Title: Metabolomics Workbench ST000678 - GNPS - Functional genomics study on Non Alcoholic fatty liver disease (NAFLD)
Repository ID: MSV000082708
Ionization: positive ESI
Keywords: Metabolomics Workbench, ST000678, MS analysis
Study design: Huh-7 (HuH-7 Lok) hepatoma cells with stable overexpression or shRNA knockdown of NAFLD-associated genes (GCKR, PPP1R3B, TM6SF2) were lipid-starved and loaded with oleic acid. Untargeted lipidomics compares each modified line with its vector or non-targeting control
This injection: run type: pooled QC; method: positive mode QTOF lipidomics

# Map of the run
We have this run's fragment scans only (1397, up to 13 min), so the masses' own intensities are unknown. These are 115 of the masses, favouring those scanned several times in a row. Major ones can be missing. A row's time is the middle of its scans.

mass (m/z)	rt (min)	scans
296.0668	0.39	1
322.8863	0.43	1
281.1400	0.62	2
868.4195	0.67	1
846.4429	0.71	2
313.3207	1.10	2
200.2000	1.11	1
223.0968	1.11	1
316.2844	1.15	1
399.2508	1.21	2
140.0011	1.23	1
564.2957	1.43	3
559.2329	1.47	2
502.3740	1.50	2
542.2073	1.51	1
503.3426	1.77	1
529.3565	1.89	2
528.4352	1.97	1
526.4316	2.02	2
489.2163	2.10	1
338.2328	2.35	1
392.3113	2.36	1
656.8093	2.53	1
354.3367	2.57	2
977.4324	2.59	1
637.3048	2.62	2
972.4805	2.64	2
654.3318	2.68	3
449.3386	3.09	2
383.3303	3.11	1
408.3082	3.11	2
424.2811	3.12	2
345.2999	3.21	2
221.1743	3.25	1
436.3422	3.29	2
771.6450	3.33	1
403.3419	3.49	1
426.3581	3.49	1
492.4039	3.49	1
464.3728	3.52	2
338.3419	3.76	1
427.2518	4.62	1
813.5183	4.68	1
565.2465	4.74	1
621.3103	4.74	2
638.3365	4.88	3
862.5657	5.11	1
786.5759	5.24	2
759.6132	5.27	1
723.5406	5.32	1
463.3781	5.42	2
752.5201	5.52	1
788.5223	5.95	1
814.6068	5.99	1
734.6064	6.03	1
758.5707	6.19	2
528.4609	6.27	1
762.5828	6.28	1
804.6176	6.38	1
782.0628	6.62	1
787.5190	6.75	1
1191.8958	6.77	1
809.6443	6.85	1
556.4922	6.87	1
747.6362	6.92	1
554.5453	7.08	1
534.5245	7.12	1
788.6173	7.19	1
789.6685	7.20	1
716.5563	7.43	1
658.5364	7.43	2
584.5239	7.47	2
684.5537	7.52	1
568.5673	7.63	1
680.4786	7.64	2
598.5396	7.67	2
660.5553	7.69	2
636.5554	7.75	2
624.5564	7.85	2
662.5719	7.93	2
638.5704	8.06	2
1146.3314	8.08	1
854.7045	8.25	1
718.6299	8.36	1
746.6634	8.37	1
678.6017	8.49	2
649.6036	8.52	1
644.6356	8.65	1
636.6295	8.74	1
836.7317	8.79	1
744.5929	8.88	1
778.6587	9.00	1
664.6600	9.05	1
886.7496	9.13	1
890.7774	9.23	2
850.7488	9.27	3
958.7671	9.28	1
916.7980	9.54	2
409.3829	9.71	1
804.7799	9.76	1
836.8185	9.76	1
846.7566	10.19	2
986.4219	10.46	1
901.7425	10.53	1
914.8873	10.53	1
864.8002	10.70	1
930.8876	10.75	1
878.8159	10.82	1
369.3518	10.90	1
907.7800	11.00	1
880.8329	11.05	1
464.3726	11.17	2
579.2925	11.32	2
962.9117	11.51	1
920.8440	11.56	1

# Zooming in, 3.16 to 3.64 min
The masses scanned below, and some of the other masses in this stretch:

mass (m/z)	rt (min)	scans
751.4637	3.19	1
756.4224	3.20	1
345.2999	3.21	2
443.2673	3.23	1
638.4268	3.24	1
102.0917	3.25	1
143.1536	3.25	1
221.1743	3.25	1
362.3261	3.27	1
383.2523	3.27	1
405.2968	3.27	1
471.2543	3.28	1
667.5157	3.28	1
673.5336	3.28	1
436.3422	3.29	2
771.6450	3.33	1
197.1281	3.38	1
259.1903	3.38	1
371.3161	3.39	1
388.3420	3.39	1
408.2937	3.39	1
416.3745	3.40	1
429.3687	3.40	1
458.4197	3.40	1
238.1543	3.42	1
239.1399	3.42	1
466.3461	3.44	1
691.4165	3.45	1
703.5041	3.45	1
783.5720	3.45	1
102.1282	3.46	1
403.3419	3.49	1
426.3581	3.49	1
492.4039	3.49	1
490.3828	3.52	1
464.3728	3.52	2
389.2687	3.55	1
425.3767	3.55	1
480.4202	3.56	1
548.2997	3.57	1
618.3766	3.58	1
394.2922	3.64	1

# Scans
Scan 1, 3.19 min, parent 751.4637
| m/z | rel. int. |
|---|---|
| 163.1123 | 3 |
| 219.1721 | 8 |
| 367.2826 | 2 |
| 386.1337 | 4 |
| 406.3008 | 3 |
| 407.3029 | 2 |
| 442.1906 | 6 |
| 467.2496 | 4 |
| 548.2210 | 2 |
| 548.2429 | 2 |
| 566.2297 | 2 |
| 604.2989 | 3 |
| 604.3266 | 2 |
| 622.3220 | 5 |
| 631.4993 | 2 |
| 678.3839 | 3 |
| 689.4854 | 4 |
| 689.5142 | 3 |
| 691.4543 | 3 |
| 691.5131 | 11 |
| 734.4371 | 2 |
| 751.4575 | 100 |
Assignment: Mass differences fit NH3 to 734.4371. Fragments with one fitting formula: 163.1123 C11H15O+. No formula scored well. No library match.

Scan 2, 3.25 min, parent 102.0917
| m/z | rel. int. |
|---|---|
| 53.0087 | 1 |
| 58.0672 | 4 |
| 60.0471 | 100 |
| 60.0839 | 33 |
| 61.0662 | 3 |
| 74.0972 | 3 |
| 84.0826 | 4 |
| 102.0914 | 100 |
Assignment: Best ion formula, uncertain: C5H12NO+.

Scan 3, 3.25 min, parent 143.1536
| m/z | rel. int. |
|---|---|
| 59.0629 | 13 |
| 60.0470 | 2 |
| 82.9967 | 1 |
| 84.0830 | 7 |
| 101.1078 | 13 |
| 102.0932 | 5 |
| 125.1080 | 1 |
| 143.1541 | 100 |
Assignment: Fragments with one fitting formula: 101.1078 C5H13N2+. No formula scored well. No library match.

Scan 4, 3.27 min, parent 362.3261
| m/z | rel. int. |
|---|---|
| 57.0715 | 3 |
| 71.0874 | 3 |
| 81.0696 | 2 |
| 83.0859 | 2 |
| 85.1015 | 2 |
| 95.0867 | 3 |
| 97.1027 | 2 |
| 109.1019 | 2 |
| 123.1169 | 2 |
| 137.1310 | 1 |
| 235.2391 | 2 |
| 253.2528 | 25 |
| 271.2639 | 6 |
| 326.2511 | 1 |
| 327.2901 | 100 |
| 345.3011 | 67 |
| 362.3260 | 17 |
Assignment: Likely the lipid MG 17:0 (C20H40O4, [M+NH4]+).
Peak formulas, by exact mass: 253.2528 C17H33O+; 271.2639 C17H35O2+ loss of C3H9NO2; 327.2901 C20H39O3+ loss of H2O + NH3; 345.3011 C20H41O4+ loss of NH3; 362.3260 C20H44NO4+ precursor

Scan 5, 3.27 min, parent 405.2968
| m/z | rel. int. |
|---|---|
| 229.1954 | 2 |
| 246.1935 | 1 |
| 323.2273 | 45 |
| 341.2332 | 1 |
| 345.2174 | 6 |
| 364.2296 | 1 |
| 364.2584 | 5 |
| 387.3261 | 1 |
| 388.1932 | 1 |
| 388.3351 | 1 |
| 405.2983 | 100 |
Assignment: Best ion formula, uncertain: C23H42NaO4+. Another ion of the same compound would help confirm this.

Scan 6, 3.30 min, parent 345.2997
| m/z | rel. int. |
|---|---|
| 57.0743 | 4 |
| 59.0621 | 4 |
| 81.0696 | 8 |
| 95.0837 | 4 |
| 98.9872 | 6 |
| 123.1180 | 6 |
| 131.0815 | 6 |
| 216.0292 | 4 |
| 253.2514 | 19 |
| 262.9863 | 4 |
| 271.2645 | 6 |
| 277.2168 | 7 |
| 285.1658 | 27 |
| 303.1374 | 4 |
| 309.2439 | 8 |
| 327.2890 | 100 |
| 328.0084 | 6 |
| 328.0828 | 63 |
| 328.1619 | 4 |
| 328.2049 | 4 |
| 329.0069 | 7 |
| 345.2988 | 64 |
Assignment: Elutes with scan 4, and together they fit one molecule, C20H40O4, as [M+NH4]+ there and [M+H]+ here. A weak lead: MG 17:0, C20H40O4, [M+H]+.
Peak formulas, by exact mass: 81.0696 C6H9+; 253.2514 C17H33O+ loss of C3H8O3; 271.2645 C17H35O2+ loss of C3H6O2; 327.2890 C20H39O3+ loss of H2O; 345.2988 C20H41O4+ precursor

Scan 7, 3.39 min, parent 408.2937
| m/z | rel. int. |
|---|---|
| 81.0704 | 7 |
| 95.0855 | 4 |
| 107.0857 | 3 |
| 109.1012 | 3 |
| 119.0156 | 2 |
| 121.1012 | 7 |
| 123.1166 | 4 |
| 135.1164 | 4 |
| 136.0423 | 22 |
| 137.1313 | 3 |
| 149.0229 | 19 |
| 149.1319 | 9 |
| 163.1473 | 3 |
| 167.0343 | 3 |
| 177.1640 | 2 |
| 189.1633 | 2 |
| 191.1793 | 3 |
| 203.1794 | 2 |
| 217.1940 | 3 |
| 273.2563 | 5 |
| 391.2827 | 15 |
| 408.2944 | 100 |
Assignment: Ion C24H42NO2S+, likely [M+H]+ of C24H41NO2S; structure open.
Peak formulas, by exact mass: 81.0704 C6H9+; 95.0855 C7H11+; 107.0857 C8H11+; 109.1012 C8H13+; 119.0156 C4H7O2S+; 121.1012 C9H13+; 123.1166 C9H15+; 135.1164 C10H15+; 136.0423 C4H10NO2S+; 149.1319 C11H17+; 163.1473 C12H19+; 177.1640 C13H21+; 189.1633 C14H21+; 191.1793 C14H23+; 203.1794 C15H23+; 217.1940 C16H25+ loss of C8H17NO2S; 273.2563 C20H33+ loss of C4H9NO2S; 408.2944 C24H42NO2S+ precursor
Chance of each structure for C24H41NO2S [M+H]+: COC(=O)C(CS)NCC=C(C)CCC=C(C)CCC=C(C)CCC=C(C)C (0.48); COC(=O)C(N)CSCC=C(C)CCC=C(C)CCC=C(C)CCC=C(C)C (0.05); COC(=O)C(N)CSC(C=C(C)CCC=C(C)C)CC=C(C)CCC=C(C)C (0.04); other (0.43)

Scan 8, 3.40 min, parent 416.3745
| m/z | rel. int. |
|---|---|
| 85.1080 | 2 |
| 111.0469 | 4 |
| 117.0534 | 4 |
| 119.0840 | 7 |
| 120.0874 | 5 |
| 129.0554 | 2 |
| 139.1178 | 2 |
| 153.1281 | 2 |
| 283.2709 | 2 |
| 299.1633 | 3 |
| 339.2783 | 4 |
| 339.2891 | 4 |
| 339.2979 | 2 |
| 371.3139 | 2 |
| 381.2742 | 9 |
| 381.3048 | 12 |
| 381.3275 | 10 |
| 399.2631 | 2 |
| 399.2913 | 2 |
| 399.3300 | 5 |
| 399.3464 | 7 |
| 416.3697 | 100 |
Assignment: Mass differences fit NH3 to 399.3464. Fragments with one fitting formula: 153.1281 C10H17O+, 129.0554 C6H9O3+. No formula scored well. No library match.

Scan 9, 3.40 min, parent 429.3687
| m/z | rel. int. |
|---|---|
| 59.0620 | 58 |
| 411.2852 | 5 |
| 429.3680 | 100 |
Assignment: The ion is C24H49N2O4+. Another ion of the same compound would help confirm this.

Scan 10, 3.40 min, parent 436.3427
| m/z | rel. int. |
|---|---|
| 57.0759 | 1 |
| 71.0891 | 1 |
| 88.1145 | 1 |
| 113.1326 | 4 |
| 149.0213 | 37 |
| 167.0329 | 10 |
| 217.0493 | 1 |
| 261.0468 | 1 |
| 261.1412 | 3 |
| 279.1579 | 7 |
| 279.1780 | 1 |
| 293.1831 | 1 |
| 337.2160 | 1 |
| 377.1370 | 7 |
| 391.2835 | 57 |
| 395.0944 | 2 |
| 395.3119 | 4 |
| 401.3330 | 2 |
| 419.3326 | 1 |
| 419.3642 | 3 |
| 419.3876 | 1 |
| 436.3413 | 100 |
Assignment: Best ion formula, uncertain: C26H46NO4+. The call may need more than this one scan.
Peak formulas, by exact mass: 113.1326 C8H17+; 167.0329 C8H7O4+; 279.1579 C16H23O4+ loss of C10H23N; 391.2835 C24H39O4+ loss of C2H7N; 436.3413 C26H46NO4+ precursor

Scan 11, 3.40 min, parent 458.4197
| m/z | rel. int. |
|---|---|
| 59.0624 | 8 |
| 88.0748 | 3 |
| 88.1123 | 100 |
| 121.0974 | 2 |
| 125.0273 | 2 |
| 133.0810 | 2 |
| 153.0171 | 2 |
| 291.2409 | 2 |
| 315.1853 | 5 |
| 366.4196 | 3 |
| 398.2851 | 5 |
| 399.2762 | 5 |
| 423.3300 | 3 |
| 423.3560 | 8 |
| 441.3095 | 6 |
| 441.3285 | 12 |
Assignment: Fragments with one fitting formula: 88.1123 C5H14N+. Ranked ion formulas (unconfirmed): C27H56NO4+ 0.44. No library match.

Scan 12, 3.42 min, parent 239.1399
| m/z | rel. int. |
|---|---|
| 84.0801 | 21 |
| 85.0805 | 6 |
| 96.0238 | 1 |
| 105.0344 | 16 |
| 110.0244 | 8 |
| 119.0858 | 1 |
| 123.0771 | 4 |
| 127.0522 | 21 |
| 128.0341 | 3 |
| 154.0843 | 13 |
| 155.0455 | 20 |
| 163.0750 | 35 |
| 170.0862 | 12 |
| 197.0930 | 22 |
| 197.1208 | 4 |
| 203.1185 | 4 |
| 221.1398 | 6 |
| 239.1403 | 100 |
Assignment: Mass differences fit 2 H2O to 203.1185, C3H6 to 197.0930. Fragments with one fitting formula: 128.0341 C5H6NO3+, 110.0244 C5H4NO2+, 84.0801 C5H10N+. No formula scored well. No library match.

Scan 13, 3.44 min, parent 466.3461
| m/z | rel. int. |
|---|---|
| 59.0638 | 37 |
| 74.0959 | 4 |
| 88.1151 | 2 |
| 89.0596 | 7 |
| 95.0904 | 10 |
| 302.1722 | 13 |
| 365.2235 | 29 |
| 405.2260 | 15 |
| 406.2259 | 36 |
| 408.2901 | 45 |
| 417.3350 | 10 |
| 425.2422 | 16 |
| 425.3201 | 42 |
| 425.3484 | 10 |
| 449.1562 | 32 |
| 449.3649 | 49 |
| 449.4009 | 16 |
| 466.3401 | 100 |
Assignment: Fragments with one fitting formula: 89.0596 C4H9O2+, 74.0959 C4H12N+. No formula scored well. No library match.

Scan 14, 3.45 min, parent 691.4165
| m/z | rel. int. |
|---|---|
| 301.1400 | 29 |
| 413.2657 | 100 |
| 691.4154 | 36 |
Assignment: Best ion formula, uncertain: C40H60NaO8+.
Peak formulas, by exact mass: 301.1400 C16H22NaO4+; 413.2657 C24H38NaO4+; 691.4154 C40H60NaO8+ precursor

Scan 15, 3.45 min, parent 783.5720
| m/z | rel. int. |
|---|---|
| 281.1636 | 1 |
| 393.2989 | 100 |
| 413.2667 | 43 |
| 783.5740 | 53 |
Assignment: Best ion formula, uncertain: C46H80NaO8+. This scan alone may not settle the call.

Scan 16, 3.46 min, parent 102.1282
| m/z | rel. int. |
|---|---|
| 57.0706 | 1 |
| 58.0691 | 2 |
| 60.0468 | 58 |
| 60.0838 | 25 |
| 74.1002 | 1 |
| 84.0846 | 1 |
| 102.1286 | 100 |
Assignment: Best ion formula, uncertain: C6H16N+.

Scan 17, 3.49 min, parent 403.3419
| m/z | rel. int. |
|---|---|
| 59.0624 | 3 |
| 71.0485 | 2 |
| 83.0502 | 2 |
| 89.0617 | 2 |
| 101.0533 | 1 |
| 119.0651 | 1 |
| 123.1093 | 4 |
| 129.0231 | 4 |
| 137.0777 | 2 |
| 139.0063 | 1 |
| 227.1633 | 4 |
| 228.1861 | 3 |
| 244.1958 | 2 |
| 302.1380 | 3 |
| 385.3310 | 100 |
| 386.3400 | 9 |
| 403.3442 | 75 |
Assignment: Mass differences fit H2O to 385.3310. Ranked ion formulas (unconfirmed): C23H47O5+ 0.87; C24H43N4O+ 0.12. If right, neutral C23H46O5, [M+H]+. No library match.

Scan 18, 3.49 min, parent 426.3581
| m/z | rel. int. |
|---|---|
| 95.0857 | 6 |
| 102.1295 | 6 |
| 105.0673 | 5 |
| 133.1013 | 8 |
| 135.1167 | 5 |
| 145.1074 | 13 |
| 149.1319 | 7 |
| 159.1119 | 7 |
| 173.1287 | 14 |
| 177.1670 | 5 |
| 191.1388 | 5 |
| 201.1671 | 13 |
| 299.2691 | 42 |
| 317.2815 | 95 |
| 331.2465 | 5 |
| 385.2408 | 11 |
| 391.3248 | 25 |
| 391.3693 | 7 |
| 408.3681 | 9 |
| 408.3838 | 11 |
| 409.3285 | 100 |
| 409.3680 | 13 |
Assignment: Fragments with one fitting formula: 149.1319 C11H17+, 145.1074 C5H13N4O+, 135.1167 C10H15+, 133.1013 C10H13+, 95.0857 C7H11+. No formula scored well. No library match.

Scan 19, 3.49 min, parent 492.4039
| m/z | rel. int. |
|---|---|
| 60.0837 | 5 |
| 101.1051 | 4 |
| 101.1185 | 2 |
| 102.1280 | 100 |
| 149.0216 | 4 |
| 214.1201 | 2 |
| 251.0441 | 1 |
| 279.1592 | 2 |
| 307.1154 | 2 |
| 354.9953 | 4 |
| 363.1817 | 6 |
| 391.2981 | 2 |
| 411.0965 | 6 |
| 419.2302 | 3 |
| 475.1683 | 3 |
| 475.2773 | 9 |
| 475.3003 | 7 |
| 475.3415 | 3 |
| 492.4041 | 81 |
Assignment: Best ion formula, uncertain: C30H54NO4+. This scan alone may not settle the call.

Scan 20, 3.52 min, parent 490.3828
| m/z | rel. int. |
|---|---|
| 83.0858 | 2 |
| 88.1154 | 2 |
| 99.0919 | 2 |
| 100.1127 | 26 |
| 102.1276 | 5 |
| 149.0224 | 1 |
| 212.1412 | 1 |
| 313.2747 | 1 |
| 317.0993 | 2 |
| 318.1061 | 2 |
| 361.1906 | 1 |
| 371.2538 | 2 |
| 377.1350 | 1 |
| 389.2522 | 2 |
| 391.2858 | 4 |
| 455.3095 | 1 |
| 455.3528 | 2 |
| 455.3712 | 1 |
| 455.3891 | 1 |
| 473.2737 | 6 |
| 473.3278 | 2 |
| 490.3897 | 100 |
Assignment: Fragments with one fitting formula: 102.1276 C6H16N+, 100.1127 C6H14N+, 99.0919 C5H11N2+, 83.0858 C6H11+. No formula scored well. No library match.

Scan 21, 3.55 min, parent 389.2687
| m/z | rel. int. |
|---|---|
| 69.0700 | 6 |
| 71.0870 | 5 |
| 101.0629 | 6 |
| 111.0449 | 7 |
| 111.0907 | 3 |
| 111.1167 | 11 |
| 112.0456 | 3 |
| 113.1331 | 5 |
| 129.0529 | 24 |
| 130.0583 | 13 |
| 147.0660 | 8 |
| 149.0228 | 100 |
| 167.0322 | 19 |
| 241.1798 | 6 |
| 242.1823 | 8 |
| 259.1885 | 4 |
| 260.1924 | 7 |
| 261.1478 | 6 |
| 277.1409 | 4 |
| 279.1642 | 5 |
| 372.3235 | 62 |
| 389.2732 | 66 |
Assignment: Fragments with one fitting formula: 113.1331 C8H17+, 111.1167 C8H15+, 69.0700 C5H9+. No formula scored well. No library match.

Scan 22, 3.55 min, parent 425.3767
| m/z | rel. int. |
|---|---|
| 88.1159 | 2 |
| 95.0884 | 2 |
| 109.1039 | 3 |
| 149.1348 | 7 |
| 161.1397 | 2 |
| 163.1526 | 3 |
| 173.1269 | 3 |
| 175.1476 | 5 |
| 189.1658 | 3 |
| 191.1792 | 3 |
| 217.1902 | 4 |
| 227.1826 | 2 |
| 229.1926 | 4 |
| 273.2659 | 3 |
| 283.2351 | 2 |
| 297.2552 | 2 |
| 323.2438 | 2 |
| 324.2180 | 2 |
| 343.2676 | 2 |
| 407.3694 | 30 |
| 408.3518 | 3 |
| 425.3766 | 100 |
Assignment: The ion is C30H49O+.

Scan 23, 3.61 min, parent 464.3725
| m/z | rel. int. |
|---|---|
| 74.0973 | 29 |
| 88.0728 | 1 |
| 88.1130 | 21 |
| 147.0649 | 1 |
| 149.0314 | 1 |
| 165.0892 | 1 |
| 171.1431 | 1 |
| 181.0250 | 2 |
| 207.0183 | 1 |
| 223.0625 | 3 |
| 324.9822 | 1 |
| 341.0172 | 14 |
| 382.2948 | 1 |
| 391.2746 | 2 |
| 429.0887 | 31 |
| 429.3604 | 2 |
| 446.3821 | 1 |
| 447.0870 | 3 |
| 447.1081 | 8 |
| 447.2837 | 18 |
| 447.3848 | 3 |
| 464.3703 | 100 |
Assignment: Best ion formula, uncertain: C28H50NO4+. This scan alone may not settle the call.

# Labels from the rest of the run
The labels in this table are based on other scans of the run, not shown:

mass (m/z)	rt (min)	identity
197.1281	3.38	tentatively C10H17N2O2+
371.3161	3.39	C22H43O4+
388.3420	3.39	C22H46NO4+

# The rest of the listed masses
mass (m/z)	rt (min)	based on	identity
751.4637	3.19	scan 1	unknown
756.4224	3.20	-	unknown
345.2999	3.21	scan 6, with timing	probably [M+H]+ of the molecule that gives 362.3261 (likely MG 17:0)
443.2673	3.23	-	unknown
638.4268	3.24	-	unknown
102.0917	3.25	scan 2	tentatively C5H12NO+
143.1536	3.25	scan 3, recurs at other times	unknown (perhaps background, or a peak's tail)
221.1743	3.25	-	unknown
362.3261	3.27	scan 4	likely MG 17:0, C20H40O4 [M+NH4]+
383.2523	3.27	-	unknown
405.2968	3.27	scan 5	tentatively C23H42NaO4+
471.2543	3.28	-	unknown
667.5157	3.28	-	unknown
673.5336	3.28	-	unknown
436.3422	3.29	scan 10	tentatively C26H46NO4+
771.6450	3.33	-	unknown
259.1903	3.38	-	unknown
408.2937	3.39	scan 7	probably C24H41NO2S [M+H]+
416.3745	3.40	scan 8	unknown
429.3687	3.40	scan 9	probably C24H49N2O4+
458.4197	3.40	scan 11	unknown
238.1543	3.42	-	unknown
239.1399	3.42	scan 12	unknown
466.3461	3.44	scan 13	unknown
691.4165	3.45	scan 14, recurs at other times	tentatively C40H60NaO8+ (perhaps background, or a peak's tail)
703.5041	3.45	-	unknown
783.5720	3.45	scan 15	tentatively C46H80NaO8+
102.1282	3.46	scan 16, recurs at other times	tentatively C6H16N+ (perhaps background, or a peak's tail)
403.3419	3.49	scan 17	unknown
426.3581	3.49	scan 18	unknown
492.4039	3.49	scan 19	tentatively C30H54NO4+
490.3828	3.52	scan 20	unknown
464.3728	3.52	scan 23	tentatively C28H50NO4+
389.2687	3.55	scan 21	unknown
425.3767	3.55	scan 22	probably C30H49O+
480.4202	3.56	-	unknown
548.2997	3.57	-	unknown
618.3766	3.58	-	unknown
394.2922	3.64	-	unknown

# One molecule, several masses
- At 3.27 min, 2 masses probably come from one molecule, likely MG 17:0 (C20H40O4): 362.3261 [M+NH4]+ and 345.2999 [M+H]+.